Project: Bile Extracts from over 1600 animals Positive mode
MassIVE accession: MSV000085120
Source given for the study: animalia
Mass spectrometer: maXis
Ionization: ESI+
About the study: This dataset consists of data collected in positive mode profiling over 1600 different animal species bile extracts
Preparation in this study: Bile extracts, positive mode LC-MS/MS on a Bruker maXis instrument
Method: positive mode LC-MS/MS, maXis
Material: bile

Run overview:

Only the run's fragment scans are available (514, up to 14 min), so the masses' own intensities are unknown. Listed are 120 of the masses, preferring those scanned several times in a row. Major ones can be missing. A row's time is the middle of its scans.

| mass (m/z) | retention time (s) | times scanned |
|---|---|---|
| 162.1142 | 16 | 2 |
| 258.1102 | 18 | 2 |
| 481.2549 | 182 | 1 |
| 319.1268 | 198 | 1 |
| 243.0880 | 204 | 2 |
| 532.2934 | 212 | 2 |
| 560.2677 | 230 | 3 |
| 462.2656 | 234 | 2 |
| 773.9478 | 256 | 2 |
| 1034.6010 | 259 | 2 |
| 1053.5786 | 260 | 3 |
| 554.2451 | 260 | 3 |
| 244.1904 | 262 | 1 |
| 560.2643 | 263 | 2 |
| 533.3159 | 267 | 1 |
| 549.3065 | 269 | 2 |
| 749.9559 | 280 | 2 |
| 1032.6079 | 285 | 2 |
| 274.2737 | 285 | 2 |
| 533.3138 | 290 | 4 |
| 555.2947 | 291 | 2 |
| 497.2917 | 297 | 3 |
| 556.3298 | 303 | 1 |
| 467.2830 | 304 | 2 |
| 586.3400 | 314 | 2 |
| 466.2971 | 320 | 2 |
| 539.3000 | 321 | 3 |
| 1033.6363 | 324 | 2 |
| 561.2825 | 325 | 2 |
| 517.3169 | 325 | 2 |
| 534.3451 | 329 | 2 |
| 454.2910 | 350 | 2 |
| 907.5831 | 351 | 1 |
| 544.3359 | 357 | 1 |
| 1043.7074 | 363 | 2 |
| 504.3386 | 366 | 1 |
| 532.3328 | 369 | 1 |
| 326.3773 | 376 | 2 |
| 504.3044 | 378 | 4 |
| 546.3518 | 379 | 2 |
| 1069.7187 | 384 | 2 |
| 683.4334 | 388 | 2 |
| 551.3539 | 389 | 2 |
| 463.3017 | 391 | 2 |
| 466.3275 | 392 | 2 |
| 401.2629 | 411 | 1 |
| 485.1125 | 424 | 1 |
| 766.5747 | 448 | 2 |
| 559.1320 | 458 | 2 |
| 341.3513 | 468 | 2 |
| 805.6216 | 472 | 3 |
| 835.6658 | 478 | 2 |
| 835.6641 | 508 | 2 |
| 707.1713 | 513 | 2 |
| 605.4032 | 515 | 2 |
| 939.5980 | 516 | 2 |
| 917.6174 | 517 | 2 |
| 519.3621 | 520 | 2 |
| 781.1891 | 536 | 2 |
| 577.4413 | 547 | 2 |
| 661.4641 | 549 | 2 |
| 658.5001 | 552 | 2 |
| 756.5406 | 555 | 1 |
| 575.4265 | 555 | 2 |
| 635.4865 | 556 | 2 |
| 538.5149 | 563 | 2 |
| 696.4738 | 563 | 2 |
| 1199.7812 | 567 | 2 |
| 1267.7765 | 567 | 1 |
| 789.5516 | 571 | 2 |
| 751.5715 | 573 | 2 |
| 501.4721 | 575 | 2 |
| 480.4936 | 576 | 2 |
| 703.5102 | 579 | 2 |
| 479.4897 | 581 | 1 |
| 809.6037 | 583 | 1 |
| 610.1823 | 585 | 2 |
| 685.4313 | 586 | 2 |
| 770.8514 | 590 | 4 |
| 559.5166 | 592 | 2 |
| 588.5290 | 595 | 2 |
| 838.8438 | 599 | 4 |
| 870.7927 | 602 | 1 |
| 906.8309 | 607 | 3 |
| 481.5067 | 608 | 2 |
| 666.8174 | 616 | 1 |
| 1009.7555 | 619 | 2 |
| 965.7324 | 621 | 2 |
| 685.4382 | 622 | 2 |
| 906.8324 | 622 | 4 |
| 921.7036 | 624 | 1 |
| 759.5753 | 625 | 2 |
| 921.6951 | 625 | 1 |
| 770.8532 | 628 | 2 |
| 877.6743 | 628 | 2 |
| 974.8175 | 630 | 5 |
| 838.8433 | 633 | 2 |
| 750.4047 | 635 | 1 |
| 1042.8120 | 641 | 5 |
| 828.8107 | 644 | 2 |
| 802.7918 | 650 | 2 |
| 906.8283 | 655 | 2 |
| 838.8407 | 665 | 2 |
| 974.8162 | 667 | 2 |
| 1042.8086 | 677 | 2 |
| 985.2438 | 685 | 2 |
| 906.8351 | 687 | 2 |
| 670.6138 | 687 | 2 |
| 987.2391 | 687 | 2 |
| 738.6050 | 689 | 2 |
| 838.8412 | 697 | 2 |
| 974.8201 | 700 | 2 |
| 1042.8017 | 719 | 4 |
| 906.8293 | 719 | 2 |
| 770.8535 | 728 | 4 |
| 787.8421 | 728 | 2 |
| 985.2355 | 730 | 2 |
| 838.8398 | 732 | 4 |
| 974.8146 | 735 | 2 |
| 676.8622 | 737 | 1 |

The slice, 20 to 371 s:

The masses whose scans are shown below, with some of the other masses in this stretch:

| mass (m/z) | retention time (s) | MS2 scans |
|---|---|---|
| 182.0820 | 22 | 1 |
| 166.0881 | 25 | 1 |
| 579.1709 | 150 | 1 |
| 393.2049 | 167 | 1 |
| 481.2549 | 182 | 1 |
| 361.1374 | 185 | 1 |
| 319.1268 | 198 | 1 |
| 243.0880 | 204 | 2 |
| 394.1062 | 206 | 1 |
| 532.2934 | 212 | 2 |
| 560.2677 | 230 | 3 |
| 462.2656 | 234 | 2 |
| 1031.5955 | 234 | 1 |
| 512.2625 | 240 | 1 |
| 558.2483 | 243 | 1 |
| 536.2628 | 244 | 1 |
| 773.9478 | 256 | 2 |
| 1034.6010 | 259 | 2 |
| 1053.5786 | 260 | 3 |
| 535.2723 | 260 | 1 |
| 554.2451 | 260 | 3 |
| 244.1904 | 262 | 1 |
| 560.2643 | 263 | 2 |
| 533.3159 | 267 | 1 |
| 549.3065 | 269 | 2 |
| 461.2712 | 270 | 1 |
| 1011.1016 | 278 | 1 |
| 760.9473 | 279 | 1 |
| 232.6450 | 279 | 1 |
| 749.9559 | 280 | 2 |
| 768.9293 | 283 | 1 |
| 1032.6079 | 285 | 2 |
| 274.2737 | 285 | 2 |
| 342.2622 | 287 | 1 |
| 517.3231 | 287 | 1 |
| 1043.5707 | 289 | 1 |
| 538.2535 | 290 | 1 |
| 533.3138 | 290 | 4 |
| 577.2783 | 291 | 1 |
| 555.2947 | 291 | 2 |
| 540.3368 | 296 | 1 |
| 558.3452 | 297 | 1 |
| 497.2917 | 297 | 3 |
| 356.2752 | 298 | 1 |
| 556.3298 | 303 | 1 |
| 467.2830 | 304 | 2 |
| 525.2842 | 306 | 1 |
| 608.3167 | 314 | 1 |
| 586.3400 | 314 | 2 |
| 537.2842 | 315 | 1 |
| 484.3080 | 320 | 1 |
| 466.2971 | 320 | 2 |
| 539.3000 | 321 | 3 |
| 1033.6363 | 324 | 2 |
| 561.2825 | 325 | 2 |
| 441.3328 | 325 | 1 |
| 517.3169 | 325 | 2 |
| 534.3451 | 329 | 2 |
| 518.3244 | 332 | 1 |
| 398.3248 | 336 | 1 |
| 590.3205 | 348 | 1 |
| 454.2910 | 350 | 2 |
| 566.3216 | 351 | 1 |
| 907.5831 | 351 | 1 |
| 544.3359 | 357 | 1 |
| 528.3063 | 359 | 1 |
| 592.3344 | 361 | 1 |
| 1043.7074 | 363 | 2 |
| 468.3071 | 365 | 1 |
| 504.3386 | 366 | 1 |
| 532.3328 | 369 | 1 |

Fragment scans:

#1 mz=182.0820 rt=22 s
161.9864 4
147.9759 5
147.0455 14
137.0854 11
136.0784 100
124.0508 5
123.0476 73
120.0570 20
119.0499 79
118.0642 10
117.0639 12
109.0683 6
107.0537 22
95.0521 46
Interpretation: Tentative composition C9H12NO3+. A better scan would help confirm this.

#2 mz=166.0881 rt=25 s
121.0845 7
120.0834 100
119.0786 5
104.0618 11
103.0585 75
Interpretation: Neutral losses: CH2O2 to 120.0834. Candidate ion formulas, none certain: C6H16NO2S+ 0.46. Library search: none.

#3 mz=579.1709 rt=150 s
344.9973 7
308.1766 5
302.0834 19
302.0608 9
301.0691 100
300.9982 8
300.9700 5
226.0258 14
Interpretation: Tentative composition C27H31O14+.
Peak formulas, by exact mass:
301.0691: C16H13O6+
Chance of each structure for C27H30O14 [M+H]+:
COc1cc(O)c2c(=O)c(OC3OCC(O)C(O)C3OC3OC(C)C(O)C(O)C3O)c(-c3ccc(O)cc3)oc2c1: 0.16
COc1cc(O)c2c(=O)c(OC3OC(CO)C(O)C3OC3OC(C)C(O)C(O)C3O)c(-c3ccc(O)cc3)oc2c1: 0.12
COc1cc(-c2cc(=O)c3c(O)cc(OC4OC(C)C(O)C(O)C4OC4OCC(O)C(O)C4O)cc3o2)ccc1O: 0.09
other: 0.63

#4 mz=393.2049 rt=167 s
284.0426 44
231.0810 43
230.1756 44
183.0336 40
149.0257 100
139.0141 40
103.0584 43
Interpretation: Tentative composition C16H34NaO9+. This ion alone may not settle the call.

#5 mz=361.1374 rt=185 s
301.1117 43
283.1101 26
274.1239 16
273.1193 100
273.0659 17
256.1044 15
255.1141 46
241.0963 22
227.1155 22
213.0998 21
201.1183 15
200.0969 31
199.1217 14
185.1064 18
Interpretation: Ion formula C18H21N2O6+; adduct and structure open. A better scan would help confirm this.

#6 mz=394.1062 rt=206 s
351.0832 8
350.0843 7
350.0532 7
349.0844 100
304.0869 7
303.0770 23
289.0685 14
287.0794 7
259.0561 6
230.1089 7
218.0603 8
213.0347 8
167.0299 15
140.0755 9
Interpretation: Tentative composition C17H20N3O6S+.
Peak formulas, by exact mass:
167.0299: C3H7N2O6+
259.0561: C13H11N2O2S+
289.0685: C13H11N3O5+•
303.0770: C12H17NO6S+•
349.0844: C16H17N2O5S+

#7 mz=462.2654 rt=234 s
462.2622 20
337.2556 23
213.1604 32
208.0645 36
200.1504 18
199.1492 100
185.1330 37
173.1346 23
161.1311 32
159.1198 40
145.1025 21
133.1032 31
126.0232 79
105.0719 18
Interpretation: Tentative composition C26H40NO4S+.
Peak formulas, by exact mass:
126.0232: C2H8NO3S+
145.1025: C11H13+
159.1198: C9H19S+
185.1330: C14H17+
199.1492: C15H19+
208.0645: C7H14NO4S+

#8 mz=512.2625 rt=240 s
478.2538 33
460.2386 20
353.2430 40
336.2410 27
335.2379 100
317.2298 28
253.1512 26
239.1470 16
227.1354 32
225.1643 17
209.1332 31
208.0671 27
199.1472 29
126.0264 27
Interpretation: Tentative composition C26H42NO7S+. A better scan would help confirm this.
Peak formulas, by exact mass:
199.1472: C15H19+
209.1332: C16H17+
225.1643: C17H21+
239.1470: C14H23OS+
317.2298: C21H33S+
335.2379: C24H31O+
460.2386: C22H38NO7S+

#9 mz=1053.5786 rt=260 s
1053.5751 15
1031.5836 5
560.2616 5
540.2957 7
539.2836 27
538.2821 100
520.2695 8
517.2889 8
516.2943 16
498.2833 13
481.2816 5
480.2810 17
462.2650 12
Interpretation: Ion formula C52H90N2NaO14S2+; adduct and structure open. Much of the strong signal is not assigned to this ion.

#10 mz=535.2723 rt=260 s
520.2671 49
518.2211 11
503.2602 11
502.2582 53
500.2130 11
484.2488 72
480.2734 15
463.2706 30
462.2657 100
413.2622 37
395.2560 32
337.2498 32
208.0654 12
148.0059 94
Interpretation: Tentative composition C27H44NaO7S+. This ion alone may not settle the call.

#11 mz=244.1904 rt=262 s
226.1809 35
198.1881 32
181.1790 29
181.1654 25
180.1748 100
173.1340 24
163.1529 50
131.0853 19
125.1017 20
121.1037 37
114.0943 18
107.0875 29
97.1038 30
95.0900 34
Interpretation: Ion C13H26NO3+, likely [M+H]+ of C13H25NO3; structure open.

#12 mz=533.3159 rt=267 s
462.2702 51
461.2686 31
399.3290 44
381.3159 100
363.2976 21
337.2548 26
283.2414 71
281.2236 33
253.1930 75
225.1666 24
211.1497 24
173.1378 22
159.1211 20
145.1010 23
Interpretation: Tentative composition C27H49O8S+.

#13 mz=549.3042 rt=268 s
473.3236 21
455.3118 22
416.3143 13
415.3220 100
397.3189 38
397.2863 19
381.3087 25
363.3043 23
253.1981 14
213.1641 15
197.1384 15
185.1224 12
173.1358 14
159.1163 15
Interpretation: Ion formula C27H49O9S+; adduct and structure open. A better scan would help confirm this.

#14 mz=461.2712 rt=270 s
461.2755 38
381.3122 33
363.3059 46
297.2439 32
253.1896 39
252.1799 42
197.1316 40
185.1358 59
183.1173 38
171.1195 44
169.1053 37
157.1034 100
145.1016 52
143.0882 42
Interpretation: By mass alone: 145.1016 C11H13+. No formula scored well. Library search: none.

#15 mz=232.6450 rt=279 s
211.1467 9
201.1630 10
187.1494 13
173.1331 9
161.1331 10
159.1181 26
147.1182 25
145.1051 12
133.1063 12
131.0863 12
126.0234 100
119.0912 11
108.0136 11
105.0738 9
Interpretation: No formula scored well. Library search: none.

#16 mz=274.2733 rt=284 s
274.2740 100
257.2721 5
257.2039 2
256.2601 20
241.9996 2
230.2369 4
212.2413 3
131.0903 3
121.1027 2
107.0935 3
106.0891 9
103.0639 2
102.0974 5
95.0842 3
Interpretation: Tentative composition C16H36NO2+.

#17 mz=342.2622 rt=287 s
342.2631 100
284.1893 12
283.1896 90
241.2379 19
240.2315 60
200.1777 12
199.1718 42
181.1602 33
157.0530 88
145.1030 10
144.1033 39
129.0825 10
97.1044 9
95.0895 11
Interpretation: Ion formula C19H36NO4+; adduct and structure open. Class: Fatty Acyls.
Peak formulas, by exact mass:
144.1033: C7H14NO2+
181.1602: C12H21O+
240.2315: C15H30NO+
283.1896: C16H27O4+
342.2631: C19H36NO4+ precursor

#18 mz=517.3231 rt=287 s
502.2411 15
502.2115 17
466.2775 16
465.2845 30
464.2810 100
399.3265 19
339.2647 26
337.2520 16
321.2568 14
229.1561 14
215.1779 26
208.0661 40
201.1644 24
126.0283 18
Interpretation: No formula scored well. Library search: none.

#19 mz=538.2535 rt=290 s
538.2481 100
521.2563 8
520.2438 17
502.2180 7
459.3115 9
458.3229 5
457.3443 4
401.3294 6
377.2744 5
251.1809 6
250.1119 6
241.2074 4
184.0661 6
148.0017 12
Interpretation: Neutral losses: H2O to 520.2438. No formula scored well. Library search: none.

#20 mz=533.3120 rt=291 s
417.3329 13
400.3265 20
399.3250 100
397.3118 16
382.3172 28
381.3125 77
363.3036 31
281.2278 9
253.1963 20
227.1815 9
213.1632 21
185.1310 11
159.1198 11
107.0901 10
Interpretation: Ion formula C27H49O8S+; adduct and structure open. A better scan would help confirm this. Much of the strong signal is not assigned to this ion.

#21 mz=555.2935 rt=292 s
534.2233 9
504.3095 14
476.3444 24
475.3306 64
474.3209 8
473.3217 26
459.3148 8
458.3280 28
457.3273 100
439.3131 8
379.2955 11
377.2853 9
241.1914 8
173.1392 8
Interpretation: Ion C27H48NaO8S+, likely [M+Na]+ of C27H48O8S; structure open. Class: Steroids and steroid derivatives.
Peak formulas, by exact mass:
457.3273: C27H46NaO4+
473.3217: C27H46NaO5+
475.3306: C25H47O8+

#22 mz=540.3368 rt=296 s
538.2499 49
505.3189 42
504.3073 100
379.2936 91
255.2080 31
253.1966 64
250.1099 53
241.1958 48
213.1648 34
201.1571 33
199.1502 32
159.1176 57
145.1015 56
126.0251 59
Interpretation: Ion formula C29H50NO6S+; adduct and structure open. Class: Steroids and steroid derivatives.
Peak formulas, by exact mass:
145.1015: C11H13+
159.1176: C12H15+
199.1502: C15H19+
213.1648: C16H21+
241.1958: C18H25+
253.1966: C19H25+
Chance of each structure for C29H51NO7S [M+H-H2O]+:
CC(CCCC(C)C1CCC2C3C(O)CC4CC(O)CCC4(C)C3CC(O)C12C)C(=O)NCCS(=O)(=O)O: 0.26
other: 0.74

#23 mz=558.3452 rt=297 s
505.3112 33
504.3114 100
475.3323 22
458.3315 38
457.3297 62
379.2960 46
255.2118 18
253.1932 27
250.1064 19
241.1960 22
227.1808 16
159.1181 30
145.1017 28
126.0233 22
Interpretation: [M+H]+ of C29H51NO7S; a weak lead is CC(CCCC(C)C1CCC2C3C(O)CC4CC(O)CCC4(C)C3CC(O)C12C)C(=O)NCCS(=O)(=O)O or something close to it.
Peak formulas, by exact mass:
126.0233: C2H8NO3S+
145.1017: C11H13+
159.1181: C12H15+
227.1808: C17H23+
241.1960: C18H25+
250.1064: C13H16NO4+
255.2118: C19H27+
457.3297: C29H45O4+
458.3315: C25H48NO4S+
Chance of each structure for C29H51NO7S [M+H]+:
CC(CCCC(C)C1CCC2C3C(O)CC4CC(O)CCC4(C)C3CC(O)C12C)C(=O)NCCS(=O)(=O)O: 0.39
other: 0.61

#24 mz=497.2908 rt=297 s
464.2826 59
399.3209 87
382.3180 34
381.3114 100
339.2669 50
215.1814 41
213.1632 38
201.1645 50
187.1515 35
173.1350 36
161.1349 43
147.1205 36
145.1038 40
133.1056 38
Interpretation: Ion formula C27H45O6S+; adduct and structure open. Class: Steroids and steroid derivatives.
Peak formulas, by exact mass:
133.1056: C7H17S+
145.1038: C8H17S+
147.1205: C8H19S+
173.1350: C10H21S+
187.1515: C11H23S+
201.1645: C15H21+
213.1632: C16H21+
215.1814: C16H23+
339.2669: C24H35O+

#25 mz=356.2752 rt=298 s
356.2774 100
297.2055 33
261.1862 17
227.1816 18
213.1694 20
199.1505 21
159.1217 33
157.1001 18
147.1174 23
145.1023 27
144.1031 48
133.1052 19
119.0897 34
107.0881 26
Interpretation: By mass alone: 147.1174 C11H15+, 145.1023 C11H13+, 144.1031 C7H14NO2+. No formula scored well. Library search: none.

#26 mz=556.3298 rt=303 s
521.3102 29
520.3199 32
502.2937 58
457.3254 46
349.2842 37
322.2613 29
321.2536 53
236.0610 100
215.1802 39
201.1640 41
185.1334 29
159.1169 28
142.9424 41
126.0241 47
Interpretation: Ion C29H50NO7S+, likely [M+H]+ of C29H49NO7S; structure open. A better scan would help confirm this.
Peak formulas, by exact mass:
159.1169: C12H15+
185.1334: C14H17+
201.1640: C15H21+
215.1802: C16H23+
236.0610: C8H14NO5S+
322.2613: C16H36NO5+
502.2937: C26H46O7S+•
Chance of each structure for C29H49NO7S [M+H]+:
CC(C(=O)CCC(C)C1CCC2C3C(O)CC4CC(O)CCC4(C)C3CCC12C)C(=O)NCCS(=O)(=O)O (in silico): 0.18
other: 0.82

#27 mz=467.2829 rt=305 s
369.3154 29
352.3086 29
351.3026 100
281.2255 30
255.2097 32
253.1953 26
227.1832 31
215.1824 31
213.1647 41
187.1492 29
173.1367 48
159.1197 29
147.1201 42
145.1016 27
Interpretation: Ion C26H43O5S+, likely [M+H-2H2O]+ of C26H46O7S; structure open.
Peak formulas, by exact mass:
145.1016: C11H13+
147.1201: C8H19S+
159.1197: C9H19S+
173.1367: C10H21S+
187.1492: C14H19+
213.1647: C16H21+
215.1824: C13H27S+
227.1832: C14H27S+
253.1953: C19H25+
255.2097: C19H27+
281.2255: C21H29+
369.3154: C26H41O+

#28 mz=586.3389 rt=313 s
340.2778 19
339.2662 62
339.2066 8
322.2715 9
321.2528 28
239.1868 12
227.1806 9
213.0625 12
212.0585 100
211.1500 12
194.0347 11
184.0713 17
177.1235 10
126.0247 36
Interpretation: Ion C30H52NO8S+, likely [M+H]+ of C30H51NO8S; structure open.
Peak formulas, by exact mass:
211.1500: C16H19+
212.0585: C6H14NO5S+
227.1806: C17H23+

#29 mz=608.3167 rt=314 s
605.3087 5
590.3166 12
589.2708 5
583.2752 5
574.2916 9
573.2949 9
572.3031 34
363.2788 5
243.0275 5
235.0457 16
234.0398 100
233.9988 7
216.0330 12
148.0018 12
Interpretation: Ion C30H51NNaO8S+, likely [M+Na]+ of C30H51NO8S; structure open. This ion alone may not settle the call.
Peak formulas, by exact mass:
148.0018: C5H3NNaO3+
216.0330: C8H10NO4S+
590.3166: C30H49NNaO7S+

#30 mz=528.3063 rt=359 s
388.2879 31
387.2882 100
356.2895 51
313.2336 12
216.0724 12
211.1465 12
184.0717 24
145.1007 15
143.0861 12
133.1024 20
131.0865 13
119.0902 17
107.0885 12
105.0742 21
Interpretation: Ion formula C27H47NO7P+; adduct and structure open. Class: Glycerophospholipids.
Peak formulas, by exact mass:
131.0865: C10H11+
133.1024: C10H13+
143.0861: C11H11+
145.1007: C11H13+
211.1465: C9H24O3P+
387.2882: C25H39O3+
388.2879: C24H38NO3+

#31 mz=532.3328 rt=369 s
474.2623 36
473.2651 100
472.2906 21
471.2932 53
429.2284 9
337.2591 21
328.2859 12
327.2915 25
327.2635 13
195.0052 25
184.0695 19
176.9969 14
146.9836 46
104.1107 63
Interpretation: Tentative composition C25H52NNaO7P+.
Peak formulas, by exact mass:
146.9836: C4H4O4P+
327.2915: C20H39O3+
328.2859: C19H38NO3+
473.2651: C22H43NaO7P+
474.2623: C21H42NNaO7P+

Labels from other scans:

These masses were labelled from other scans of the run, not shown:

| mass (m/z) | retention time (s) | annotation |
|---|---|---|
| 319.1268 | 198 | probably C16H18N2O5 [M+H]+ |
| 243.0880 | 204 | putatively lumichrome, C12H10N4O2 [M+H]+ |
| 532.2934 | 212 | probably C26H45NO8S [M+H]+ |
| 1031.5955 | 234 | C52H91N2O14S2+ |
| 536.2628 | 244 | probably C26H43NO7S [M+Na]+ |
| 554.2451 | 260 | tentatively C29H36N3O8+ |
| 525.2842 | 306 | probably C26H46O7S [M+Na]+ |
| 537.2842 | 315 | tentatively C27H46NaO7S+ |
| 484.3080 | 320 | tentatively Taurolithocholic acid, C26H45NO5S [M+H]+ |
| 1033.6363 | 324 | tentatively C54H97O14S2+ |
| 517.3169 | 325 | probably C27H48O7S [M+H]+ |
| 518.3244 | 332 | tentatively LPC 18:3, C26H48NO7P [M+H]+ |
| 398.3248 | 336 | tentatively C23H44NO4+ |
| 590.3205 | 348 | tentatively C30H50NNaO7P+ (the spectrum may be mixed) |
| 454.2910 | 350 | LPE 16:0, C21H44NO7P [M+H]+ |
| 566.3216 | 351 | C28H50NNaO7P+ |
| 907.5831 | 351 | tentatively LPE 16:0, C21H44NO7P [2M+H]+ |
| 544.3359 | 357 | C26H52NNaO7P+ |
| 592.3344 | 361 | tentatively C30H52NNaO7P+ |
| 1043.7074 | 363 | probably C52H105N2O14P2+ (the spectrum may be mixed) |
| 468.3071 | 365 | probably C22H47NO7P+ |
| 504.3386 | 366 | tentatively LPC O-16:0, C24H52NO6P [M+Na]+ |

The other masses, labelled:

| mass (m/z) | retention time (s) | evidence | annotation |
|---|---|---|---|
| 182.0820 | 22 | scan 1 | tentatively C9H12NO3+ |
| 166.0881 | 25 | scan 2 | unknown |
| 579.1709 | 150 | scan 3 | tentatively C27H31O14+ |
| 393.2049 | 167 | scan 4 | tentatively C16H34NaO9+ |
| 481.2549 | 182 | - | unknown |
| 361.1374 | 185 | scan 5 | probably C18H21N2O6+ |
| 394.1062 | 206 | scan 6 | tentatively C17H20N3O6S+ |
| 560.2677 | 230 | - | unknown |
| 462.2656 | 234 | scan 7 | tentatively C26H40NO4S+ |
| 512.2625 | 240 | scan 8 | tentatively C26H42NO7S+ |
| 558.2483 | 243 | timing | probably [M+2Na-H]+ of the molecule that gives 536.2628 (C26H43NO7S) |
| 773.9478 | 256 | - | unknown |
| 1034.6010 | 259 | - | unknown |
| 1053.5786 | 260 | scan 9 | probably C52H90N2NaO14S2+ (the spectrum may be mixed) |
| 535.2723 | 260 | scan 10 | tentatively C27H44NaO7S+ |
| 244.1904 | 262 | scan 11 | probably C13H25NO3 [M+H]+ |
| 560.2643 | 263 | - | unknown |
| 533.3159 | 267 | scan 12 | tentatively C27H49O8S+ |
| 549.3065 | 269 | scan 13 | probably C27H49O9S+ |
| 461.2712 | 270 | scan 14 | unknown |
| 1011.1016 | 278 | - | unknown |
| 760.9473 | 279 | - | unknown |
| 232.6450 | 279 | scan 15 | unknown |
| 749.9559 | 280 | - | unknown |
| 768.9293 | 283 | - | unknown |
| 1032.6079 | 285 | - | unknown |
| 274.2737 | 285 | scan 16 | tentatively C16H36NO2+ |
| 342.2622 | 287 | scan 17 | C19H36NO4+ |
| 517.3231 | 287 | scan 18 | unknown |
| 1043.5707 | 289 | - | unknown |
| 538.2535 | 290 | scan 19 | unknown |
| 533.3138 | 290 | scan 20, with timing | probably [M+H]+ of the molecule that gives 555.2947 (C27H48O8S) |
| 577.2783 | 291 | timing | probably [M+2Na-H]+ of the molecule that gives 555.2947 (C27H48O8S) |
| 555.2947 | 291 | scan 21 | probably C27H48O8S [M+Na]+ |
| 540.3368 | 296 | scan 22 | C29H50NO6S+ |
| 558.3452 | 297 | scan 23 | tentatively CC(CCCC(C)C1CCC2C3C(O)CC4CC(O)CCC4(C)C3CC(O)C12C)C(=O)NCCS(=O)(=O)O or an isomer, C29H51NO7S [M+H]+ |
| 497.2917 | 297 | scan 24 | C27H45O6S+ |
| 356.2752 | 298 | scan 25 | unknown |
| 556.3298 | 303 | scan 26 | probably C29H49NO7S [M+H]+ |
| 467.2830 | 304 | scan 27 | probably C26H46O7S [M+H-2H2O]+ |
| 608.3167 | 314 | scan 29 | probably C30H51NO8S [M+Na]+ |
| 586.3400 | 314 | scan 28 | probably C30H51NO8S [M+H]+ |
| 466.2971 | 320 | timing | probably [M+H-H2O]+ of the molecule that gives 484.3080 (tentatively Taurolithocholic acid) |
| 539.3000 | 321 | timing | probably [M+Na]+ of the molecule that gives 517.3169 (C27H48O7S) |
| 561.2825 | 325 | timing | probably [M+2Na-H]+ of the molecule that gives 517.3169 (C27H48O7S) |
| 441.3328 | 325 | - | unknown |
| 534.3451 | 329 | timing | probably [M+NH4]+ of the molecule that gives 517.3169 (C27H48O7S) |
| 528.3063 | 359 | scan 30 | C27H47NO7P+ |
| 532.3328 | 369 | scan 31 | tentatively C25H52NNaO7P+ |

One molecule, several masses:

- At 244 s, 2 masses probably come from one molecule, C26H43NO7S: 536.2628 [M+Na]+ and 558.2483 [M+2Na-H]+.
- At 291 s, 3 masses probably come from one molecule, C27H48O8S: 555.2947 [M+Na]+, 533.3138 [M+H]+ and 577.2783 [M+2Na-H]+.
- At 320 s, 2 masses probably come from one molecule, tentatively Taurolithocholic acid (C26H45NO5S): 484.3080 [M+H]+ and 466.2971 [M+H-H2O]+.
- At 325 s, 4 masses probably come from one molecule, C27H48O7S: 517.3169 [M+H]+, 539.3000 [M+Na]+, 534.3451 [M+NH4]+ and 561.2825 [M+2Na-H]+.